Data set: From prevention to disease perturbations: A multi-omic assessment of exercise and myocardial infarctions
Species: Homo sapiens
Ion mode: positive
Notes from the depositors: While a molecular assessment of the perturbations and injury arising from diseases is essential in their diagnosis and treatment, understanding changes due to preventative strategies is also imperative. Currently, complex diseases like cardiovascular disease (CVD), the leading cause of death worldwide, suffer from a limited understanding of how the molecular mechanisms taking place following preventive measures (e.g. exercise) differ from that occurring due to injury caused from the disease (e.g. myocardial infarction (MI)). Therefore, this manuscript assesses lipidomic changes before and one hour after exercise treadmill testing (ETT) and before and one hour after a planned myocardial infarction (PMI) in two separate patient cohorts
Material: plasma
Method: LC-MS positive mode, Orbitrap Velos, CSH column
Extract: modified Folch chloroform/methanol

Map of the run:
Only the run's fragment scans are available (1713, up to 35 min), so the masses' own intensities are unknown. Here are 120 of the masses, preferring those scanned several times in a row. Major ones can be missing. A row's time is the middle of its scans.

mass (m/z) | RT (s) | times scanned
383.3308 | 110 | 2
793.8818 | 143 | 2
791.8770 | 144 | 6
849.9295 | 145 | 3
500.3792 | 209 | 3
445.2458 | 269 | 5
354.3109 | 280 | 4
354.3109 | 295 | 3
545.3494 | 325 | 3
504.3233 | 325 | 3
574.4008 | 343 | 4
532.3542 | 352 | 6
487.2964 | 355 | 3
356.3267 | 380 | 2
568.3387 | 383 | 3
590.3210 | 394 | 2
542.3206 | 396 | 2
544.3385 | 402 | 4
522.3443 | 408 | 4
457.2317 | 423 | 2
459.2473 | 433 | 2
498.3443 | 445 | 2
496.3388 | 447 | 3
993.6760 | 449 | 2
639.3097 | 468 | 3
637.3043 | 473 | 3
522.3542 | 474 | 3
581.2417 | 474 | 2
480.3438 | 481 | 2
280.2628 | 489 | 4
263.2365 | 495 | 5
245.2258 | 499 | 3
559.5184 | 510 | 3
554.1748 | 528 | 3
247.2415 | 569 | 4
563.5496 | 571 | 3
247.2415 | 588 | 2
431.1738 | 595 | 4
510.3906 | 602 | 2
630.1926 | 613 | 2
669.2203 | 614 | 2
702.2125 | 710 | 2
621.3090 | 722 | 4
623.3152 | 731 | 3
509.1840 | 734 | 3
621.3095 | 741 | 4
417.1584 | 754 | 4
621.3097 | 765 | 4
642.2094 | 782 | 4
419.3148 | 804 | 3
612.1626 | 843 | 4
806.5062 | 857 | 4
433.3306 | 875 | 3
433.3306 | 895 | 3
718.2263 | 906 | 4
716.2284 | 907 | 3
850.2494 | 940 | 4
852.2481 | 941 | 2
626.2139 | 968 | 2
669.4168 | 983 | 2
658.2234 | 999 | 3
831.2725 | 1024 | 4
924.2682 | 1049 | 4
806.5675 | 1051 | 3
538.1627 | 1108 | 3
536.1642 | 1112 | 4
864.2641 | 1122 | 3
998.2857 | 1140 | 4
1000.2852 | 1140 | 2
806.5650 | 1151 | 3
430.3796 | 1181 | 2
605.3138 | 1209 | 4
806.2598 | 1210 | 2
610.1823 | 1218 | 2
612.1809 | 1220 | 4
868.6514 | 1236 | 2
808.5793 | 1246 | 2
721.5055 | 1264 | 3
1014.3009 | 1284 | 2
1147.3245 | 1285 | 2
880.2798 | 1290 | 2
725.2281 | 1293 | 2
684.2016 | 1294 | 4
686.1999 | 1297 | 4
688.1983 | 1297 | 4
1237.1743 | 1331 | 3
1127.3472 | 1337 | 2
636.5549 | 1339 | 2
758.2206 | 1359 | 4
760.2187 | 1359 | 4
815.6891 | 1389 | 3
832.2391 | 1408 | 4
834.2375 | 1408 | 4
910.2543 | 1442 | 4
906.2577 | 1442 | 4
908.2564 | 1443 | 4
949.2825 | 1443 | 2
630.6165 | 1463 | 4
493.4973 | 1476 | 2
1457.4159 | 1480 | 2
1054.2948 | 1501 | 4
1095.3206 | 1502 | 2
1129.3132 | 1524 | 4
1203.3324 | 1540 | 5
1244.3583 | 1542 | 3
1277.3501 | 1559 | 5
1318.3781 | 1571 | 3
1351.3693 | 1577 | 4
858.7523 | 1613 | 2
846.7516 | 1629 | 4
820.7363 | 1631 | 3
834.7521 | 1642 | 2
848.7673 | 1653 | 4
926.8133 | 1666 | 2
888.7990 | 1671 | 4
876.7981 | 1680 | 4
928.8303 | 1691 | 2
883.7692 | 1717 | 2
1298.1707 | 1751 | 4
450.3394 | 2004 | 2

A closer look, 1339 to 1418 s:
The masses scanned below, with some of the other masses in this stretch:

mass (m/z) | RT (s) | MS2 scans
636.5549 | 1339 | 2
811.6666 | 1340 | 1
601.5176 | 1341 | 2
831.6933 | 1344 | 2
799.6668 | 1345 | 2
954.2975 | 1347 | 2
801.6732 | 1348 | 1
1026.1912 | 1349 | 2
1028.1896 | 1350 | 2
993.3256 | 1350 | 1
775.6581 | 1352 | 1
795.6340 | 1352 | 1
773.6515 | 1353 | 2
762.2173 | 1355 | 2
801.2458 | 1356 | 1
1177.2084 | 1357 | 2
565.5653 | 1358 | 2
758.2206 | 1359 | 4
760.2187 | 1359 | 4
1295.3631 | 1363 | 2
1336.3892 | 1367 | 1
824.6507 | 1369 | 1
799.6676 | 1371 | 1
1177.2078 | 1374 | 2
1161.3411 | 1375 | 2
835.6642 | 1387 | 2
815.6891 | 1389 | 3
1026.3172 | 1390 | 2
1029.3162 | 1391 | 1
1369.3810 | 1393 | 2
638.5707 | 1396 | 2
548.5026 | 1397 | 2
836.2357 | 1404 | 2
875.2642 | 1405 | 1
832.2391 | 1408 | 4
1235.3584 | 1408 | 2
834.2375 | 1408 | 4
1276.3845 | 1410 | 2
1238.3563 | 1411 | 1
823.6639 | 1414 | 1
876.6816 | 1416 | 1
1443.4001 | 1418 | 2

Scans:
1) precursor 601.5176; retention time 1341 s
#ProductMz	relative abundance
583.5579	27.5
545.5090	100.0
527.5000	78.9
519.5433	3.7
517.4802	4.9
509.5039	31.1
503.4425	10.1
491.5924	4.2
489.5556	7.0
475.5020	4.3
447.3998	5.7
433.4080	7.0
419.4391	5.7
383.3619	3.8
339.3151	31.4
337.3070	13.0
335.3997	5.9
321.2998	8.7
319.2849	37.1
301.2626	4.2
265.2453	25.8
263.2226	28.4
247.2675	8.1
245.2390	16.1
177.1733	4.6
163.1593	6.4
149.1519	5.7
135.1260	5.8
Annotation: Tentative composition C39H69O4+. This scan alone may not settle the call.

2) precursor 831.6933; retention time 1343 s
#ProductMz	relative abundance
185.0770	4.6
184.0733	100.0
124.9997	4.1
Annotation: Ion C47H96N2O7P+, likely [M+H]+ of C47H95N2O7P; structure open.
Peak formulas, by exact mass: 184.0733 C5H15NO4P+; 124.9997 C2H6O4P+

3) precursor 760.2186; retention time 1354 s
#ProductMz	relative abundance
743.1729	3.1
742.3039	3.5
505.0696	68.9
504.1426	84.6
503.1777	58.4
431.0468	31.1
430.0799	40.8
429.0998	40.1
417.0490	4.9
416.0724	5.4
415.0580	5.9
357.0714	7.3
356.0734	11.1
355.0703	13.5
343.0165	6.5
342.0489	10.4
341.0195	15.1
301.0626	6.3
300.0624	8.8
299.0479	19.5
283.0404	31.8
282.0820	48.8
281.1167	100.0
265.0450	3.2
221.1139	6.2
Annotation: Likely siloxane background ion. This scan alone may not settle the call.

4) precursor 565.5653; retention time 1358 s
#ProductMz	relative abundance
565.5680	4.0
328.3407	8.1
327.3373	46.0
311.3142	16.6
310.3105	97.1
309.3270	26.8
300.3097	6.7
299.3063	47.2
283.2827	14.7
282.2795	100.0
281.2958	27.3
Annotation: Likely N-[2-(hexadecanoylamino)ethyl]octadecanamide, CCCCCCCCCCCCCCCCCC(=O)NCCNC(=O)CCCCCCCCCCCCCCC or a close isomer (C36H72N2O2, [M+H]+). Likely class: Fatty Acyls.
Peak formulas, by exact mass: 565.5680 C36H73N2O2+ precursor; 327.3373 C20H43N2O+; 310.3105 C20H40NO+; 309.3270 C20H41N2+; 299.3063 C18H39N2O+; 282.2795 C18H36NO+; 281.2958 C18H37N2+

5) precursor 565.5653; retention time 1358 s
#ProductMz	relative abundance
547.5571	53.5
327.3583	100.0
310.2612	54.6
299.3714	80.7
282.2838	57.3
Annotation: The ion is C36H73N2O2+. This scan alone may not settle the call. Some main peaks are unassigned, so the spectrum may be mixed.

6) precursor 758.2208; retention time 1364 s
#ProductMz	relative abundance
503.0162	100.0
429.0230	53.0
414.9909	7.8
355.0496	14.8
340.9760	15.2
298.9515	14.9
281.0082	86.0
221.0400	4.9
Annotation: Likely siloxane background ion. This scan alone may not settle the call.

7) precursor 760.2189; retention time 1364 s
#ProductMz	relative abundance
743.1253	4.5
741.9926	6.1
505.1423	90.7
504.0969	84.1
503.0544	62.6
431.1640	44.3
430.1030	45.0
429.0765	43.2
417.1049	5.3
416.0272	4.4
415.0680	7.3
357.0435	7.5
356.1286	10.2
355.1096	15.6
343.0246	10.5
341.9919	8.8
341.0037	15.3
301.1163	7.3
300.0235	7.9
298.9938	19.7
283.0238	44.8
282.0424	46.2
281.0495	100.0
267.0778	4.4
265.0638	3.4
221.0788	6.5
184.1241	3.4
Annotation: Likely siloxane background ion. This scan alone may not settle the call.

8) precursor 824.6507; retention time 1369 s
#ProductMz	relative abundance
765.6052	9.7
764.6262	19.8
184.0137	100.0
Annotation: Tentative composition C48H91NO7P+.

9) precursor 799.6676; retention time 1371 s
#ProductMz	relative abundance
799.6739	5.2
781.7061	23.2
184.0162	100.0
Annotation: Ion C46H92N2O6P+, likely [M+H]+ of C46H91N2O6P; structure open. This scan alone may not settle the call.
Peak formulas, by exact mass: 799.6739 C46H92N2O6P+ precursor; 184.0162 C7H7NO3P+

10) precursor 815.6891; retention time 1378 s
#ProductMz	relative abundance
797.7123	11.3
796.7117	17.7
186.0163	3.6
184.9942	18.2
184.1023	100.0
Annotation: Tentative composition C47H94N2O6P+. What was isolated is the M+2 isotope of that ion.

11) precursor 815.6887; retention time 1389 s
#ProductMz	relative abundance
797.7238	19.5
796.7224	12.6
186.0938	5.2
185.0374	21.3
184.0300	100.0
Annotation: A weak lead: SM 42:2;O2, C47H93N2O6P, [M+H]+. What was isolated is the M+2 isotope of that ion.

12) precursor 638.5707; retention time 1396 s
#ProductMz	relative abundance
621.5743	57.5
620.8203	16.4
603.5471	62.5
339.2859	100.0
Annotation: The ion is C39H76NO5+. This scan alone may not settle the call. Some main peaks are unassigned, so the spectrum may be mixed.

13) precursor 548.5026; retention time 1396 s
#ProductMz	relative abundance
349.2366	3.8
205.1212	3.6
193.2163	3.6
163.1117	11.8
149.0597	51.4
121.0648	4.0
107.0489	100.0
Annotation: Likely Irganox 1076, CCCCCCCCCCCCCCCCCCOC(=O)CCc1cc(C(C)(C)C)c(O)c(C(C)(C)C)c1 or a close isomer (C35H62O3, [M+NH4]+). Likely class: Fatty Acyls.
Peak formulas, by exact mass: 163.1117 C11H15O+; 149.0597 C9H9O2+; 121.0648 C8H9O+; 107.0489 C7H7O+

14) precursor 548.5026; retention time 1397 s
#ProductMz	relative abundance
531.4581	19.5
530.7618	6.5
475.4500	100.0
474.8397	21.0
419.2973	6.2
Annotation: Likely Irganox 1076, CCCCCCCCCCCCCCCCCCOC(=O)CCc1cc(C(C)(C)C)c(O)c(C(C)(C)C)c1 or a close isomer (C35H62O3, [M+NH4]+). Likely class: Fatty Acyls. This scan alone may not settle the call.
Peak formulas, by exact mass: 475.4500 C32H59O2+ (loss of C3H7NO)

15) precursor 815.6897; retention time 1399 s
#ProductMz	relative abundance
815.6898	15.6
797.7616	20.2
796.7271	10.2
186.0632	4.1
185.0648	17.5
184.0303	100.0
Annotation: A weak lead: SM 42:2;O2, C47H93N2O6P, [M+H]+. What was isolated is the M+2 isotope of that ion.

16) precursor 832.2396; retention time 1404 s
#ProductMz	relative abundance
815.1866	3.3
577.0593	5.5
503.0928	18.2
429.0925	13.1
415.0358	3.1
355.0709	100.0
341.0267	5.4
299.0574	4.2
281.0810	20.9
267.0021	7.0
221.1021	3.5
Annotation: Likely siloxane background ion. This scan alone may not settle the call.

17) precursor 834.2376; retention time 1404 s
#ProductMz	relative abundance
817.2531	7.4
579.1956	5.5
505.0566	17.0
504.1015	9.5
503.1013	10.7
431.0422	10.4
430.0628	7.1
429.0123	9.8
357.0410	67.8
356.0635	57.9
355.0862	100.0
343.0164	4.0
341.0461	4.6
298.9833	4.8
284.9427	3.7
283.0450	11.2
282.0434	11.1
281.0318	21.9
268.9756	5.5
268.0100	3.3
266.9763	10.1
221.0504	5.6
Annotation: Likely siloxane background ion. This scan alone may not settle the call.

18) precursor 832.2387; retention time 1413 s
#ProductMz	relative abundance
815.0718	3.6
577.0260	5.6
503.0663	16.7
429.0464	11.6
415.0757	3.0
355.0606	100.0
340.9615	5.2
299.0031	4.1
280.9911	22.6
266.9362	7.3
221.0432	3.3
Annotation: Likely siloxane background ion. This scan alone may not settle the call.

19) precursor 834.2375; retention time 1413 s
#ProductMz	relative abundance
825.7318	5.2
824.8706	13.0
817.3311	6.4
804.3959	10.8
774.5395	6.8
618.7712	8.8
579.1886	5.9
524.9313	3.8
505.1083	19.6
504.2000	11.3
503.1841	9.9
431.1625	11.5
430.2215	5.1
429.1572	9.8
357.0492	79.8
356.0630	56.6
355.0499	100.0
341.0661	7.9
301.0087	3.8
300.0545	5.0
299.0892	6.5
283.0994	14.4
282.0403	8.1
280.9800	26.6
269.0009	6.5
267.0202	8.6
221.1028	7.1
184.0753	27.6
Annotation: Likely siloxane background ion. This scan alone may not settle the call.

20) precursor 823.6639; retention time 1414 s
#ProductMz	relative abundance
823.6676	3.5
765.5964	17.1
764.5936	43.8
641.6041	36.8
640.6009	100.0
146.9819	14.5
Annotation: Ion C46H93N2NaO6P+, likely [M+Na]+ of C46H93N2O6P; structure open. Likely class: Sphingolipids.
Peak formulas, by exact mass: 823.6676 C46H93N2NaO6P+ precursor; 764.5936 C43H84NNaO6P+ (loss of C3H9N); 146.9819 C2H5NaO4P+

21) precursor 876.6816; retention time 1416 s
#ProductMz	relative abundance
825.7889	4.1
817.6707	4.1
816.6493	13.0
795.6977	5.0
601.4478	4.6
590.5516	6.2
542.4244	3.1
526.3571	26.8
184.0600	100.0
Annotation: Probably PC O-44:6, C52H94NO7P, as [M+H]+. This scan alone may not settle the call.
Peak formulas, by exact mass: 590.5516 C38H72NO3+; 184.0600 C8H10NO4+

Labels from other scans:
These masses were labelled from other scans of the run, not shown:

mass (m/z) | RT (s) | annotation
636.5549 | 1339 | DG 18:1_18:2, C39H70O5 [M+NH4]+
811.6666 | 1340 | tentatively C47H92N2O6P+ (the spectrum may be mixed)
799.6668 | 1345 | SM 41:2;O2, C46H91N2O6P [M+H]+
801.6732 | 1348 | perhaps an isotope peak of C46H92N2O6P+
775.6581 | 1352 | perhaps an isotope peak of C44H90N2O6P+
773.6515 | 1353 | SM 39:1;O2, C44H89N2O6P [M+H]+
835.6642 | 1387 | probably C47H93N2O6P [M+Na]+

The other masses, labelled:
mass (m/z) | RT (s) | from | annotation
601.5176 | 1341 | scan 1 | tentatively C39H69O4+
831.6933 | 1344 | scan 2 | probably C47H95N2O7P [M+H]+
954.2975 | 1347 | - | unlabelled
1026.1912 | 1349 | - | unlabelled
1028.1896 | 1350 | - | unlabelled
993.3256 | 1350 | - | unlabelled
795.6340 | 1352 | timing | probably [M+Na]+ of the molecule that gives 773.6515 (SM 39:1;O2)
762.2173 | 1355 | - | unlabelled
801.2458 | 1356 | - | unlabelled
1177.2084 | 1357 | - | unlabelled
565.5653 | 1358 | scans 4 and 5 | likely N-[2-(hexadecanoylamino)ethyl]octadecanamide or an isomer, C36H72N2O2 [M+H]+, usually a lab contaminant
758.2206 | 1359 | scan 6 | probably a siloxane background ion
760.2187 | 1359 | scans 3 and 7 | probably a siloxane background ion
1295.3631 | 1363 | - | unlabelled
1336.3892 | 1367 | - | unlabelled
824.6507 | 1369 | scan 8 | tentatively C48H91NO7P+
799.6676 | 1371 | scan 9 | probably C46H91N2O6P [M+H]+
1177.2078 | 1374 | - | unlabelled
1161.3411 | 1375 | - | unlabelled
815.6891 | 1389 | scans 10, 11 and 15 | perhaps an isotope peak of C47H94N2O6P+
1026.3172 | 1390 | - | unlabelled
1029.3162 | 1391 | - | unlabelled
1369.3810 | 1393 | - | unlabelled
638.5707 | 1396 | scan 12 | probably C39H76NO5+ (the spectrum may be mixed)
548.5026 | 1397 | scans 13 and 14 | likely Irganox 1076 or an isomer, C35H62O3 [M+NH4]+, usually a lab contaminant
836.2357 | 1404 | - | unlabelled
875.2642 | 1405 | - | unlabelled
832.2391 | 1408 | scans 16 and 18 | probably a siloxane background ion
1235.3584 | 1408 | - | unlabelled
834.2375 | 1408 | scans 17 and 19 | probably a siloxane background ion
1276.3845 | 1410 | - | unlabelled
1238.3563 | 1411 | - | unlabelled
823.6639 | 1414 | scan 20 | probably C46H93N2O6P [M+Na]+
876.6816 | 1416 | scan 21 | likely PC O-44:6, C52H94NO7P [M+H]+
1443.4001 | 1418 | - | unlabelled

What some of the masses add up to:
- At 1353 s, 2 masses probably come from one molecule, SM 39:1;O2 (C44H89N2O6P): 773.6515 [M+H]+ and 795.6340 [M+Na]+.